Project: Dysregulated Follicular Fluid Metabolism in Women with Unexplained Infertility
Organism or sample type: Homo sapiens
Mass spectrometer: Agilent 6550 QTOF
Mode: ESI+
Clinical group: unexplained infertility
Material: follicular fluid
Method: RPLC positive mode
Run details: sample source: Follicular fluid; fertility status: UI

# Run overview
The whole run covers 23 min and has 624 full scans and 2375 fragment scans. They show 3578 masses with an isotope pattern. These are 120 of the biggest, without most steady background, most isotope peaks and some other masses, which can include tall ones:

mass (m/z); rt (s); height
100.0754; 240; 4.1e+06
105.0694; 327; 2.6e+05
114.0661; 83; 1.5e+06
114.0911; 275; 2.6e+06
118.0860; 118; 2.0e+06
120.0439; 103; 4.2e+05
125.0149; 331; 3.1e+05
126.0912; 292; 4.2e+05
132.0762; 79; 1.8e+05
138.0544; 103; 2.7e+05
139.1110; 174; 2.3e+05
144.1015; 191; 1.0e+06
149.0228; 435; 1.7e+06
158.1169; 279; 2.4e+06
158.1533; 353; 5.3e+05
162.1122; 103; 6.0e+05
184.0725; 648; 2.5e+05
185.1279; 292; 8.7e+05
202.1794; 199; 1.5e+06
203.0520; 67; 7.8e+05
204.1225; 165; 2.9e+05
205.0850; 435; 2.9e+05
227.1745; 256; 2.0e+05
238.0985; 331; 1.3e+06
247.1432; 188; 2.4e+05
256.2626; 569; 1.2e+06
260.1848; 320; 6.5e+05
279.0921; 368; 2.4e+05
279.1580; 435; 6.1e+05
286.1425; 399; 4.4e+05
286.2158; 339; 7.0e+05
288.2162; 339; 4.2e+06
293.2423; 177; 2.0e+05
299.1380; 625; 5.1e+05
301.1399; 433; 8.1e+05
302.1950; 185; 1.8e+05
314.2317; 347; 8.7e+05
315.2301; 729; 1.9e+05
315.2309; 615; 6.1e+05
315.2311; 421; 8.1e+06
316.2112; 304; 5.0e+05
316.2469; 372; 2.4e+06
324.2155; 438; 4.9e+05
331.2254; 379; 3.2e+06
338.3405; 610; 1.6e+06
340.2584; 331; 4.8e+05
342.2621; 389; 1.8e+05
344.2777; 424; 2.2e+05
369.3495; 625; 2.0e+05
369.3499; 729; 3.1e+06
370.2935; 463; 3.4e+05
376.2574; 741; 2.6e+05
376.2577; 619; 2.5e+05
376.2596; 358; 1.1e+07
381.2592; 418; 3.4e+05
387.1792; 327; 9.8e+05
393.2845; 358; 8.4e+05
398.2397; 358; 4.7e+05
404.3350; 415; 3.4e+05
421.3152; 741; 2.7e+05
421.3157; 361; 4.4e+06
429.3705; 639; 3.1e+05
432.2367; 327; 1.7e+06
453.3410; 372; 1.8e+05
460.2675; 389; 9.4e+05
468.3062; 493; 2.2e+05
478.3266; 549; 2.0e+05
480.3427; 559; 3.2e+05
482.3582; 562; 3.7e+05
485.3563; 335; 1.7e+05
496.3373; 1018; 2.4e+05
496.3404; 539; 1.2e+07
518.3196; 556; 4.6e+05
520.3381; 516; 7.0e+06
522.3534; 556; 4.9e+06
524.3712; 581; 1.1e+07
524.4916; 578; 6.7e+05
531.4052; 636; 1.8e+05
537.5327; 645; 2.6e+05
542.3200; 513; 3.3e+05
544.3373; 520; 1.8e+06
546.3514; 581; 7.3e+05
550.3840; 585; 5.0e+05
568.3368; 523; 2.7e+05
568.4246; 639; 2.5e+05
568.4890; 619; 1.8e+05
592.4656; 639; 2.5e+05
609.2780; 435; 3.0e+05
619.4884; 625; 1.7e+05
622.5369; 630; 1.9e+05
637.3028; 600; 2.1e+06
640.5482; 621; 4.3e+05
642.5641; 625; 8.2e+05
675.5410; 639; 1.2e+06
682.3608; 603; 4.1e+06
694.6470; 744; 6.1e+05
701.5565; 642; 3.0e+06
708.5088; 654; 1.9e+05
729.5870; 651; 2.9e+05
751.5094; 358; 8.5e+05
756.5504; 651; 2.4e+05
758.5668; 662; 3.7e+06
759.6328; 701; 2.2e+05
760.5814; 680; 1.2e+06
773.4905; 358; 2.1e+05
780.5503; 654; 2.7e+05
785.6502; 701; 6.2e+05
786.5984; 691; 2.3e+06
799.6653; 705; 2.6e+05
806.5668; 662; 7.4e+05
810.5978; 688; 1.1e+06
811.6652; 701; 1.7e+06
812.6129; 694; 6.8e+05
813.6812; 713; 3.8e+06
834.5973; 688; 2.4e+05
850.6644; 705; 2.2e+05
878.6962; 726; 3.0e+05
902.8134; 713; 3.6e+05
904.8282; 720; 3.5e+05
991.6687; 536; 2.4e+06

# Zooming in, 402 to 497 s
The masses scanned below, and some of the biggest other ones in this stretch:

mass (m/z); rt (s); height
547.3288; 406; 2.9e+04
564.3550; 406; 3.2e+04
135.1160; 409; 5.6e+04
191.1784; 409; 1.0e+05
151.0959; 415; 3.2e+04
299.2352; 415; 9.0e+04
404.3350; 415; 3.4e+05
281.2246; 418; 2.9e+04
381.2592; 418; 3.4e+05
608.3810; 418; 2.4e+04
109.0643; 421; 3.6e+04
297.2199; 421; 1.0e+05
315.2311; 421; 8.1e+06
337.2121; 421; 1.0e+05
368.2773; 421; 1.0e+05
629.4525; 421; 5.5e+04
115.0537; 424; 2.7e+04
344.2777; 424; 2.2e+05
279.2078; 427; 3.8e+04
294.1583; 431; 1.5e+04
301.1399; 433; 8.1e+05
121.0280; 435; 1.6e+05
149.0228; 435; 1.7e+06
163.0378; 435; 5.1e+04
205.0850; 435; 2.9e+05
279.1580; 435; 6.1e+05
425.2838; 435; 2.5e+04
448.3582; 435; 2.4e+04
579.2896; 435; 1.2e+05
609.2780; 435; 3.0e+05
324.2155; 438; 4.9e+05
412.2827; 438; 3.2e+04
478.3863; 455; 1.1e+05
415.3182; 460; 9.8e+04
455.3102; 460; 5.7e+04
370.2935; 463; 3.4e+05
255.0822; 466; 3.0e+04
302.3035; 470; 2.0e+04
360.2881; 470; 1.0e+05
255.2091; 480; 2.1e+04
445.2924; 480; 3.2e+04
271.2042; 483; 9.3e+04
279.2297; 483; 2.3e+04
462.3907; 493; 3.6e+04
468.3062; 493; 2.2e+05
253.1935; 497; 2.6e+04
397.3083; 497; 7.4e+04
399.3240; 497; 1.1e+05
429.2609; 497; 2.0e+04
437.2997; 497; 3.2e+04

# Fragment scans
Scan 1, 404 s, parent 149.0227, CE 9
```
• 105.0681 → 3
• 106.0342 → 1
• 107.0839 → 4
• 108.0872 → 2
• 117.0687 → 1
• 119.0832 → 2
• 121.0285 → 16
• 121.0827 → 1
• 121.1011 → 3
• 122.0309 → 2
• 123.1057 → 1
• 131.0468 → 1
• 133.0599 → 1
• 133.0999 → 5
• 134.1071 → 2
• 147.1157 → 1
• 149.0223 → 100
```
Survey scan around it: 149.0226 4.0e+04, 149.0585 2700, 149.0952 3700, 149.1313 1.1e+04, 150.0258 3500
Tentative composition C8H5O3+.

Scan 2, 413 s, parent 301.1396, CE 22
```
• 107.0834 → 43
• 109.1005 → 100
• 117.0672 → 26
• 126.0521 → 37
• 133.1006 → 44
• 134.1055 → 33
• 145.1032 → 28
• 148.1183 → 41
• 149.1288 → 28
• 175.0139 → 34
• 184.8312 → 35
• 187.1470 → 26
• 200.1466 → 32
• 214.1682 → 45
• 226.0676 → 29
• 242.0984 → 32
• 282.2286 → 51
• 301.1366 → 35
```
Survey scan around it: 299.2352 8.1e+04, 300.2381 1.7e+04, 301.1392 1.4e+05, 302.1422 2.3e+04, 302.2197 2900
Tentative composition C16H22NaO4+. Much of the strong signal is not assigned to this ion.

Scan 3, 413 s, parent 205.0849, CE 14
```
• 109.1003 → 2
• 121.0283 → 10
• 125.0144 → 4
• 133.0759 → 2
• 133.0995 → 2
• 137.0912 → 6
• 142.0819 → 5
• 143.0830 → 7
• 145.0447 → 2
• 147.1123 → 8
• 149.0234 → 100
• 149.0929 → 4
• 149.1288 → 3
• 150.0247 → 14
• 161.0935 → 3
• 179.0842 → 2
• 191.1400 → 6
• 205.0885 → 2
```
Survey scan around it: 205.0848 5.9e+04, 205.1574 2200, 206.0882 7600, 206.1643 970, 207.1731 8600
Composition C12H13O3+; not identified further. This scan alone may not settle the call. Confidence 0.94.
Fragment ions: 121.0283 C7H5O2+; 149.0234 C8H5O3+

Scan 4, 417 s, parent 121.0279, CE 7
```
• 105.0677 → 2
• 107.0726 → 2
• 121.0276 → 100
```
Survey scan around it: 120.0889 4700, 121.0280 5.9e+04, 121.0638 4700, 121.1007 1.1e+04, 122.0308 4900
Composition C7H5O2+; not identified further. Possibly formed in the source.

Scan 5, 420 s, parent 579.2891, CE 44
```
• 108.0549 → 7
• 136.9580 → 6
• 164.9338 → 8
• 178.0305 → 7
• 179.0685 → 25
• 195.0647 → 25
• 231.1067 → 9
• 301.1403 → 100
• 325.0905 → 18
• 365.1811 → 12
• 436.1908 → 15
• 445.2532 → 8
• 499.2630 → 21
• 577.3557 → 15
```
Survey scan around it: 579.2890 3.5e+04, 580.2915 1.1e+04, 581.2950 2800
Elutes with scan 2, and together they fit one molecule, C16H22O4, as [M+Na]+ there and [2M+Na]+ here. [2M+Na]+ of C16H22O4; a weak lead is Butyl isobutyl phthalate, CCCCOC(=O)c1ccccc1C(=O)OCC(C)C or something close to it. Another ion of the same compound would help confirm this. Confidence 0.51.
Fragment ions: 179.0685 C10H11O3+; 195.0647 C10H11O4+; 325.0905 C15H17O8+; 445.2532 C24H38NaO6+; 499.2630 C27H40NaO7+

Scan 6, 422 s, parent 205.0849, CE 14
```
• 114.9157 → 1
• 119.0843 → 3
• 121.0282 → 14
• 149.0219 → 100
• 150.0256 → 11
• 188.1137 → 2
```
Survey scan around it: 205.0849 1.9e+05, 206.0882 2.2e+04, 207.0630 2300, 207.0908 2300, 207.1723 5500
Composition C12H13O3+; not identified further. Confidence 0.99.
Fragment ions: 121.0282 C7H5O2+; 149.0219 C8H5O3+

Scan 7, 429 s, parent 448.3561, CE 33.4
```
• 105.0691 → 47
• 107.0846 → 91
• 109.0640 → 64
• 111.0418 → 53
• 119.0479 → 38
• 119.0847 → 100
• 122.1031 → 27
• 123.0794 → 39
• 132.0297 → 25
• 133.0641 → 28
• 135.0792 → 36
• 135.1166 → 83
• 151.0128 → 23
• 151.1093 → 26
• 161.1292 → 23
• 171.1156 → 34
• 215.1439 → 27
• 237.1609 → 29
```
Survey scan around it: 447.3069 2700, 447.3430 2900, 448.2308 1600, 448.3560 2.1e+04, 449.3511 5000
Ranked ion formulas (unconfirmed): C31H46NO+ 0.45. Fragments with one fitting formula: 171.1156 C13H15+, 135.1166 C10H15+, 119.0847 C9H11+, 107.0846 C8H11+, 105.0691 C8H9+.

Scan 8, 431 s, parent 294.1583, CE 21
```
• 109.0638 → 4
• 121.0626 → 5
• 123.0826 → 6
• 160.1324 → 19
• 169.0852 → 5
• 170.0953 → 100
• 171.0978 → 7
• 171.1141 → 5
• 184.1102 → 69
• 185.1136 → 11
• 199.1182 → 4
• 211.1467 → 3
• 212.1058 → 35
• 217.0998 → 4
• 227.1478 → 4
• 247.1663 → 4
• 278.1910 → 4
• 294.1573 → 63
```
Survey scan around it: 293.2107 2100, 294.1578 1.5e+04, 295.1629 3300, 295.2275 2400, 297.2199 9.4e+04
[M+H]+ of C18H19N3O: ondansetron, Cc1nccn1CC1CCc2c(c3ccccc3n2C)C1=O, or an isomer much like it. Confidence 0.90. Class: Indoles and derivatives.
Fragment ions: 170.0953 C12H12N+; 184.1102 C13H14N+; 212.1058 C14H14NO+; 217.0998 C17H13+; 294.1573 C18H20N3O+ (precursor)
Chance of each structure for C18H19N3O [M+H]+: ondansetron, Cc1nccn1CC1CCc2c(c3ccccc3n2C)C1=O 0.39; not listed 0.61

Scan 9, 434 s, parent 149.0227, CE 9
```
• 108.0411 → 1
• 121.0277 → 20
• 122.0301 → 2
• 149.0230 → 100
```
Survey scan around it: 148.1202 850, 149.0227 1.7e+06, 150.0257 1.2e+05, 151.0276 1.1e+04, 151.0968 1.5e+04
Composition C8H5O3+; not identified further. Confidence 0.98.
Fragment ions: 121.0277 C7H5O2+; 149.0230 C8H5O3+ (precursor)

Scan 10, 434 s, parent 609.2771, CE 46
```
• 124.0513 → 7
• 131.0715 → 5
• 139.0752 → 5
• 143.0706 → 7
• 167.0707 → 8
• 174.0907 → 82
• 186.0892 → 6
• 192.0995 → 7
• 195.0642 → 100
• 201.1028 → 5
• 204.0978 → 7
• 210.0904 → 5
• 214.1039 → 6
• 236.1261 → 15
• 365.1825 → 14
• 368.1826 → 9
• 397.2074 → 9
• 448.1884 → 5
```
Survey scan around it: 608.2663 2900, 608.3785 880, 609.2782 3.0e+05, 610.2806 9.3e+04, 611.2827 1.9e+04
C33H40N2O9, [M+H]+: Reserpine or an isomer (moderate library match). C1(OC(=O)c2cc(OC)c(OC)c(OC)c2)CC2CN3CCc4c([nH]c5cc(OC)ccc45)C3CC2C(C(=O)OC)C1OC.
Fragment ions: 139.0752 C8H11O2+; 174.0907 C11H12NO+; 195.0642 C10H11O4+; 236.1261 C13H18NO3+; 365.1825 C22H25N2O3+

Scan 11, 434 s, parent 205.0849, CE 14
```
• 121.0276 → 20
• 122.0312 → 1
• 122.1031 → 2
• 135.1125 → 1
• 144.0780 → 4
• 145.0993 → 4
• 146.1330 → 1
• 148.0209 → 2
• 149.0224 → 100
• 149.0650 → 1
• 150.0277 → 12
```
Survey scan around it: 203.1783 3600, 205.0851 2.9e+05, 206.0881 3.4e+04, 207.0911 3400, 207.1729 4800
Composition C12H13O3+; not identified further. Confidence 0.99.
Fragment ions: 121.0276 C7H5O2+; 149.0224 C8H5O3+
Chance of each structure for C12H14O4 [M+H-H2O]+: Monobutyl phthalate, CCCCOC(=O)c1ccccc1C(=O)O 0.42; not listed 0.58

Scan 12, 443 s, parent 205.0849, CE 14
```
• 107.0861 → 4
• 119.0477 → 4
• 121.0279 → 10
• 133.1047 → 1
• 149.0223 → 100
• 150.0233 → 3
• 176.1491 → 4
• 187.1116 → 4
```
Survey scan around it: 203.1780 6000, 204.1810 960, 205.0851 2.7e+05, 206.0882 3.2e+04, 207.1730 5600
Composition C12H13O3+; not identified further. Confidence 1.00. Class: Benzene and substituted derivatives.
Fragment ions: 121.0279 C7H5O2+; 149.0223 C8H5O3+

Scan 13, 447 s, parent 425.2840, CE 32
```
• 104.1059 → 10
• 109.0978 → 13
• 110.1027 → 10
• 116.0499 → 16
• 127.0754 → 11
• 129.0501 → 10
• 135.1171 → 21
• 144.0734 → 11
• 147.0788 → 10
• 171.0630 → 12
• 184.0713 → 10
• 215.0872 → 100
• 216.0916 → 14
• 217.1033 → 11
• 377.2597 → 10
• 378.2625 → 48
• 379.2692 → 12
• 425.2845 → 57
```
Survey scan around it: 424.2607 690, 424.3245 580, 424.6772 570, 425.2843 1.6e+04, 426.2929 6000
Fragments with one fitting formula: 127.0754 C7H11O2+, 104.1059 C5H14NO+.

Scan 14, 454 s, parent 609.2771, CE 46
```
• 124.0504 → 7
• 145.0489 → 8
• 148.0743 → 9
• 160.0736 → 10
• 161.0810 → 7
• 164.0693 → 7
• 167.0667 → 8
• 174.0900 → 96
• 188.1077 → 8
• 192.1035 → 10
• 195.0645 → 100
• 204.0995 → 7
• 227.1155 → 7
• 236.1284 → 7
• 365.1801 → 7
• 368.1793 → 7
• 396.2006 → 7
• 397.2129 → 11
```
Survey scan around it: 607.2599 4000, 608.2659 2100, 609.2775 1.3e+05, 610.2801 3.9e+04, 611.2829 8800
Formula C33H40N2O9, ion [M+H]+. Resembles Reserpine (COC(=O)C1C2CC3c4[nH]c5cc(OC)ccc5c4CCN3CC2CC(OC(=O)c2cc(OC)c(OC)c(OC)c2)C1OC) but not peak for peak; possibly an isomer.
Fragment ions: 148.0743 C9H10NO+; 174.0900 C11H12NO+; 195.0645 C10H11O4+; 227.1155 C14H15N2O+; 365.1801 C16H29O9+; 397.2129 C28H29O2+

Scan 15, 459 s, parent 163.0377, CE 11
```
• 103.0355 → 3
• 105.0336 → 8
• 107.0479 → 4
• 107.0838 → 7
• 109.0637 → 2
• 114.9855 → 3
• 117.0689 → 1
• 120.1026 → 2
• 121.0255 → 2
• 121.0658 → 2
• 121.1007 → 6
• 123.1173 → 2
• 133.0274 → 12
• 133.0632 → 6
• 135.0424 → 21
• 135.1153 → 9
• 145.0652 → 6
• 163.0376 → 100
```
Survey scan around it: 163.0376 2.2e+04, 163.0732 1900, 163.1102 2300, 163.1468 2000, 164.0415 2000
Composition C9H7O3+; not identified further. Confidence 0.97.
Fragment ions: 105.0336 C7H5O+; 107.0479 C7H7O+; 133.0274 C8H5O2+; 135.0424 C8H7O2+; 163.0376 C9H7O3+ (precursor)
Chance of each structure for C9H6O3 [M+H]+: 4-Methylphthalic anhydride, Cc1ccc2c(c1)C(=O)OC2=O 0.27; 4-oxo-2H-1-benzofuran-3-carbaldehyde, O=CC1=C2C(=O)C=CC=C2OC1 0.04; 9,11-dioxatricyclo[6.3.0.03,6]undeca-1(8),2,6-trien-4-one, O=C1Cc2cc3c(cc21)OCO3 0.03; not listed 0.66

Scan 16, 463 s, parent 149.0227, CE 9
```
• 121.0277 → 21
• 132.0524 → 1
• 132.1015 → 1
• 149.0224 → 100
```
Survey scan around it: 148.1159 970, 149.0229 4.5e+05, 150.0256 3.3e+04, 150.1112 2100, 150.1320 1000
Composition C8H5O3+; not identified further. Possibly formed in the source. Confidence 0.98.
Fragment ions: 121.0277 C7H5O2+; 149.0224 C8H5O3+ (precursor)

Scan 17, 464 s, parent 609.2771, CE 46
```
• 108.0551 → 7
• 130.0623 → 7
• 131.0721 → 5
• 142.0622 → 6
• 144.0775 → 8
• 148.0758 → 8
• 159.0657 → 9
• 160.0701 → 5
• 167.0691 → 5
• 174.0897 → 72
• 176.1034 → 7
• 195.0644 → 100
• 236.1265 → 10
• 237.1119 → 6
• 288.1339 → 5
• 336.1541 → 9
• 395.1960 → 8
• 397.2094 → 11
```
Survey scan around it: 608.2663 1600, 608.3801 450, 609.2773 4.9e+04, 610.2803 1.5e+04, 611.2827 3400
C33H40N2O9, [M+H]+: Reserpine or an isomer (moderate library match). c12cc(OC)ccc1c1c([nH]2)C2CC3C(CC(OC(=O)c4cc(OC)c(OC)c(OC)c4)C(OC)C3C(=O)OC)CN2CC1.
Fragment ions: 148.0758 C9H10NO+; 167.0691 C9H11O3+; 174.0897 C11H12NO+; 195.0644 C10H11O4+; 236.1265 C13H18NO3+; 397.2094 C23H29N2O4+

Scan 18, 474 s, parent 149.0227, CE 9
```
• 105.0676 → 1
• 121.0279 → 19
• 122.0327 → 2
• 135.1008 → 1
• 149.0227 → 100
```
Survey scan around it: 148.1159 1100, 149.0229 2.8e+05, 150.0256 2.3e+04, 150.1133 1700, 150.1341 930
Composition C8H5O3+; not identified further. Confidence 0.99.
Fragment ions: 121.0279 C7H5O2+; 149.0227 C8H5O3+ (precursor)

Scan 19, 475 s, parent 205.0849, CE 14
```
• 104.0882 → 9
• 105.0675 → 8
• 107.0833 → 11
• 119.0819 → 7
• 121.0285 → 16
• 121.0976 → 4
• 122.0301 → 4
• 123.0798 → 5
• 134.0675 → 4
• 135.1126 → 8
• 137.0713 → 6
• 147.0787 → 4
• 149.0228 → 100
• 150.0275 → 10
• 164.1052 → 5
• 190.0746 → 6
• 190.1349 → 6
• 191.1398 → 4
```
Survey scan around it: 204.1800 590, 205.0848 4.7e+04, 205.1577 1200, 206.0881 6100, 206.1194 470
Composition C12H13O3+; not identified further. Confidence 0.95.
Fragment ions: 121.0285 C7H5O2+; 123.0798 C8H11O+; 149.0228 C8H5O3+

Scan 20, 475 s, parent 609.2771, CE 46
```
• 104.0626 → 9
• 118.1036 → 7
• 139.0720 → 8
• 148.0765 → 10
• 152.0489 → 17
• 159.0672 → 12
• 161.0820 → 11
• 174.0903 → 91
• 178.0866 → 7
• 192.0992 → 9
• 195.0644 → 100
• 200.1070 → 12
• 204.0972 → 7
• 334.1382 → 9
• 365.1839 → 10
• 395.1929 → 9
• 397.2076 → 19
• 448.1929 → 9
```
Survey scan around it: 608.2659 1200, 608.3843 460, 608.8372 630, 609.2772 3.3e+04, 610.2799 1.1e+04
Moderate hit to Reserpine, COC(=O)C1C2CC3c4[nH]c5cc(OC)ccc5c4CCN3CC2CC(OC(=O)c2cc(OC)c(OC)c(OC)c2)C1OC; C33H40N2O9 as [M+H]+. The formula is firmer than the structure.
Fragment ions: 152.0489 C11H6N+; 159.0672 C10H9NO+•; 161.0820 C10H11NO+•; 174.0903 C11H12NO+; 195.0644 C10H11O4+; 365.1839 C22H25N2O3+; 397.2076 C20H31NO7+•

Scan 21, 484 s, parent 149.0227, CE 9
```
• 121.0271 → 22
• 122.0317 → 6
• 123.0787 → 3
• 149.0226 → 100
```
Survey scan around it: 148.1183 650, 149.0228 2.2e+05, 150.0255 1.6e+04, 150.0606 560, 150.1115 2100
Composition C8H5O3+; not identified further. Confidence 0.94.
Fragment ions: 121.0271 C7H5O2+; 149.0226 C8H5O3+ (precursor)

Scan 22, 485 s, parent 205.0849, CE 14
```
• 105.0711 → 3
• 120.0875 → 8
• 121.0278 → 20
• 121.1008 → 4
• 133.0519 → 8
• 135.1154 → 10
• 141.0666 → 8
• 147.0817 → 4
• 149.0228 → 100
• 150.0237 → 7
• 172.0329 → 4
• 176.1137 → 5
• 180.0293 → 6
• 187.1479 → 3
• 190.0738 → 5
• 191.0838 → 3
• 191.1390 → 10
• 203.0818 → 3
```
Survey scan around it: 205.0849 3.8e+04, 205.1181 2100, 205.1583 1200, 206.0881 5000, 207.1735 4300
Composition C12H13O3+; not identified further. Confidence 0.93.
Fragment ions: 121.0278 C7H5O2+; 149.0228 C8H5O3+

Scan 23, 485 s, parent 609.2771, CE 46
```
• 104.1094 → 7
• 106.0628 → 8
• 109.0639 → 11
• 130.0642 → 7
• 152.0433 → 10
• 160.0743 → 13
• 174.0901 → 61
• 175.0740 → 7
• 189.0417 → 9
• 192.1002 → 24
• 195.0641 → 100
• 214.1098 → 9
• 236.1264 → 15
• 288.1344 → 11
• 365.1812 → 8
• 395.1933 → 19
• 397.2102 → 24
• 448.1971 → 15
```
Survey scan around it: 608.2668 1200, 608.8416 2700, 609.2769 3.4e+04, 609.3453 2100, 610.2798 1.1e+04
Tentative: Reserpine (C33H40N2O9, [M+H]+), COC(=O)C1C2CC3c4[nH]c5cc(OC)ccc5c4CCN3CC2CC(OC(=O)c2cc(OC)c(OC)c(OC)c2)C1OC, or a close isomer.
Fragment ions: 160.0743 C10H10NO+; 174.0901 C11H12NO+; 192.1002 C11H14NO2+; 195.0641 C10H11O4+; 236.1264 C13H18NO3+; 288.1344 C17H20O4+•; 395.1933 C23H27N2O4+; 397.2102 C23H29N2O4+; 448.1971 C26H28N2O5+•

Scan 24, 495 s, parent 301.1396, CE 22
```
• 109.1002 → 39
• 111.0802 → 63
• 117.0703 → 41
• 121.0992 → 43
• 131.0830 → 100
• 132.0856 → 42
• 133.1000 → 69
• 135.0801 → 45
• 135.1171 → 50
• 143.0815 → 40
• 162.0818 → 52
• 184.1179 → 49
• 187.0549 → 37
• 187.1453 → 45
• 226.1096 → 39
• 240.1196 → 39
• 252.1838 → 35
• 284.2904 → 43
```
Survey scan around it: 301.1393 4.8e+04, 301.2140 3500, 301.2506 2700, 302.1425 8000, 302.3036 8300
This mass peaks at the same time as that of scan 5, and together they fit one molecule, C16H22O4, as [2M+Na]+ there and [M+Na]+ here. That would make the ion C16H22NaO4+.

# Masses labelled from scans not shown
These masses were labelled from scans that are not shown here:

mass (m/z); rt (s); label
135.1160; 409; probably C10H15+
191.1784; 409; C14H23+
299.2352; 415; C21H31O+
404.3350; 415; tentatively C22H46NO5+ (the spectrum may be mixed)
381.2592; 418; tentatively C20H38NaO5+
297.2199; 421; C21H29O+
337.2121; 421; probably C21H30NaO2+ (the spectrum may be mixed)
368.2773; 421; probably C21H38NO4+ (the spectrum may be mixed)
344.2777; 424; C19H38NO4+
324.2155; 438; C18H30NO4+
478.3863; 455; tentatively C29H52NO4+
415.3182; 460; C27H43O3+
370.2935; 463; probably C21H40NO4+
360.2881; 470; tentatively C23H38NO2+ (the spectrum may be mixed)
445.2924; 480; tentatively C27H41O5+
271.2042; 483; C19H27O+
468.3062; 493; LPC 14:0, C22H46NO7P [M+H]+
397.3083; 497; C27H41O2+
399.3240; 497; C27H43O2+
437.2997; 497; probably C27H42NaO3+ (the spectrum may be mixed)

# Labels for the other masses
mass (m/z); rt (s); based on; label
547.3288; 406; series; likely an ethoxylated polymer, in a series 44.026 Da apart in neutral mass
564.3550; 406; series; likely an ethoxylated polymer, in a series 44.026 Da apart in neutral mass
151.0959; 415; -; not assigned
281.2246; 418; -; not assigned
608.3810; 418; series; likely an ethoxylated polymer, in a series 44.026 Da apart in neutral mass
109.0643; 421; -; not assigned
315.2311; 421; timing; probably [M+H]+ of the molecule that gives 337.2121 (C21H30O2)
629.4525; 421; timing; probably [2M+H]+ of the molecule that gives 337.2121 (C21H30O2)
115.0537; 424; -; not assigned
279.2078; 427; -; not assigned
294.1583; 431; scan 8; ondansetron or an isomer, C18H19N3O [M+H]+
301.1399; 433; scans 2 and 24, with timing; probably [M+Na]+ of the molecule that gives 579.2896 (tentatively Butyl isobutyl phthalate or an isomer), usually a lab contaminant
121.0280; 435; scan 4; probably C7H5O2+
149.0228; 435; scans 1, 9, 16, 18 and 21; tentatively C8H5O3+
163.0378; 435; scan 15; C9H7O3+
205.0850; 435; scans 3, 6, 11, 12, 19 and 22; probably C12H13O3+
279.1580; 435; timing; probably [M+H]+ of the molecule that gives 579.2896 (tentatively Butyl isobutyl phthalate or an isomer), usually a lab contaminant
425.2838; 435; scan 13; not assigned
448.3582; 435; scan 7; not assigned
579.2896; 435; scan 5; tentatively Butyl isobutyl phthalate or an isomer, C16H22O4 [2M+Na]+, usually a lab contaminant
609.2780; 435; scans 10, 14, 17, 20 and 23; tentatively Reserpine or an isomer, C33H40N2O9 [M+H]+, often an added standard
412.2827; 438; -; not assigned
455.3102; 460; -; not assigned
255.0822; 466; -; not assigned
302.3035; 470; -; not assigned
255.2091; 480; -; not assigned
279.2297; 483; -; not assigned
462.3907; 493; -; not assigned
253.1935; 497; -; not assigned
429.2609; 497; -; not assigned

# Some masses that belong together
- At 421 s, 3 masses probably come from one molecule, C21H30O2: 337.2121 [M+Na]+, 315.2311 [M+H]+ and 629.4525 [2M+H]+.
- At 435 s, 3 masses probably come from one molecule, tentatively Butyl isobutyl phthalate or an isomer (C16H22O4), usually a lab contaminant: 579.2896 [2M+Na]+, 279.1580 [M+H]+ and 301.1399 [M+Na]+.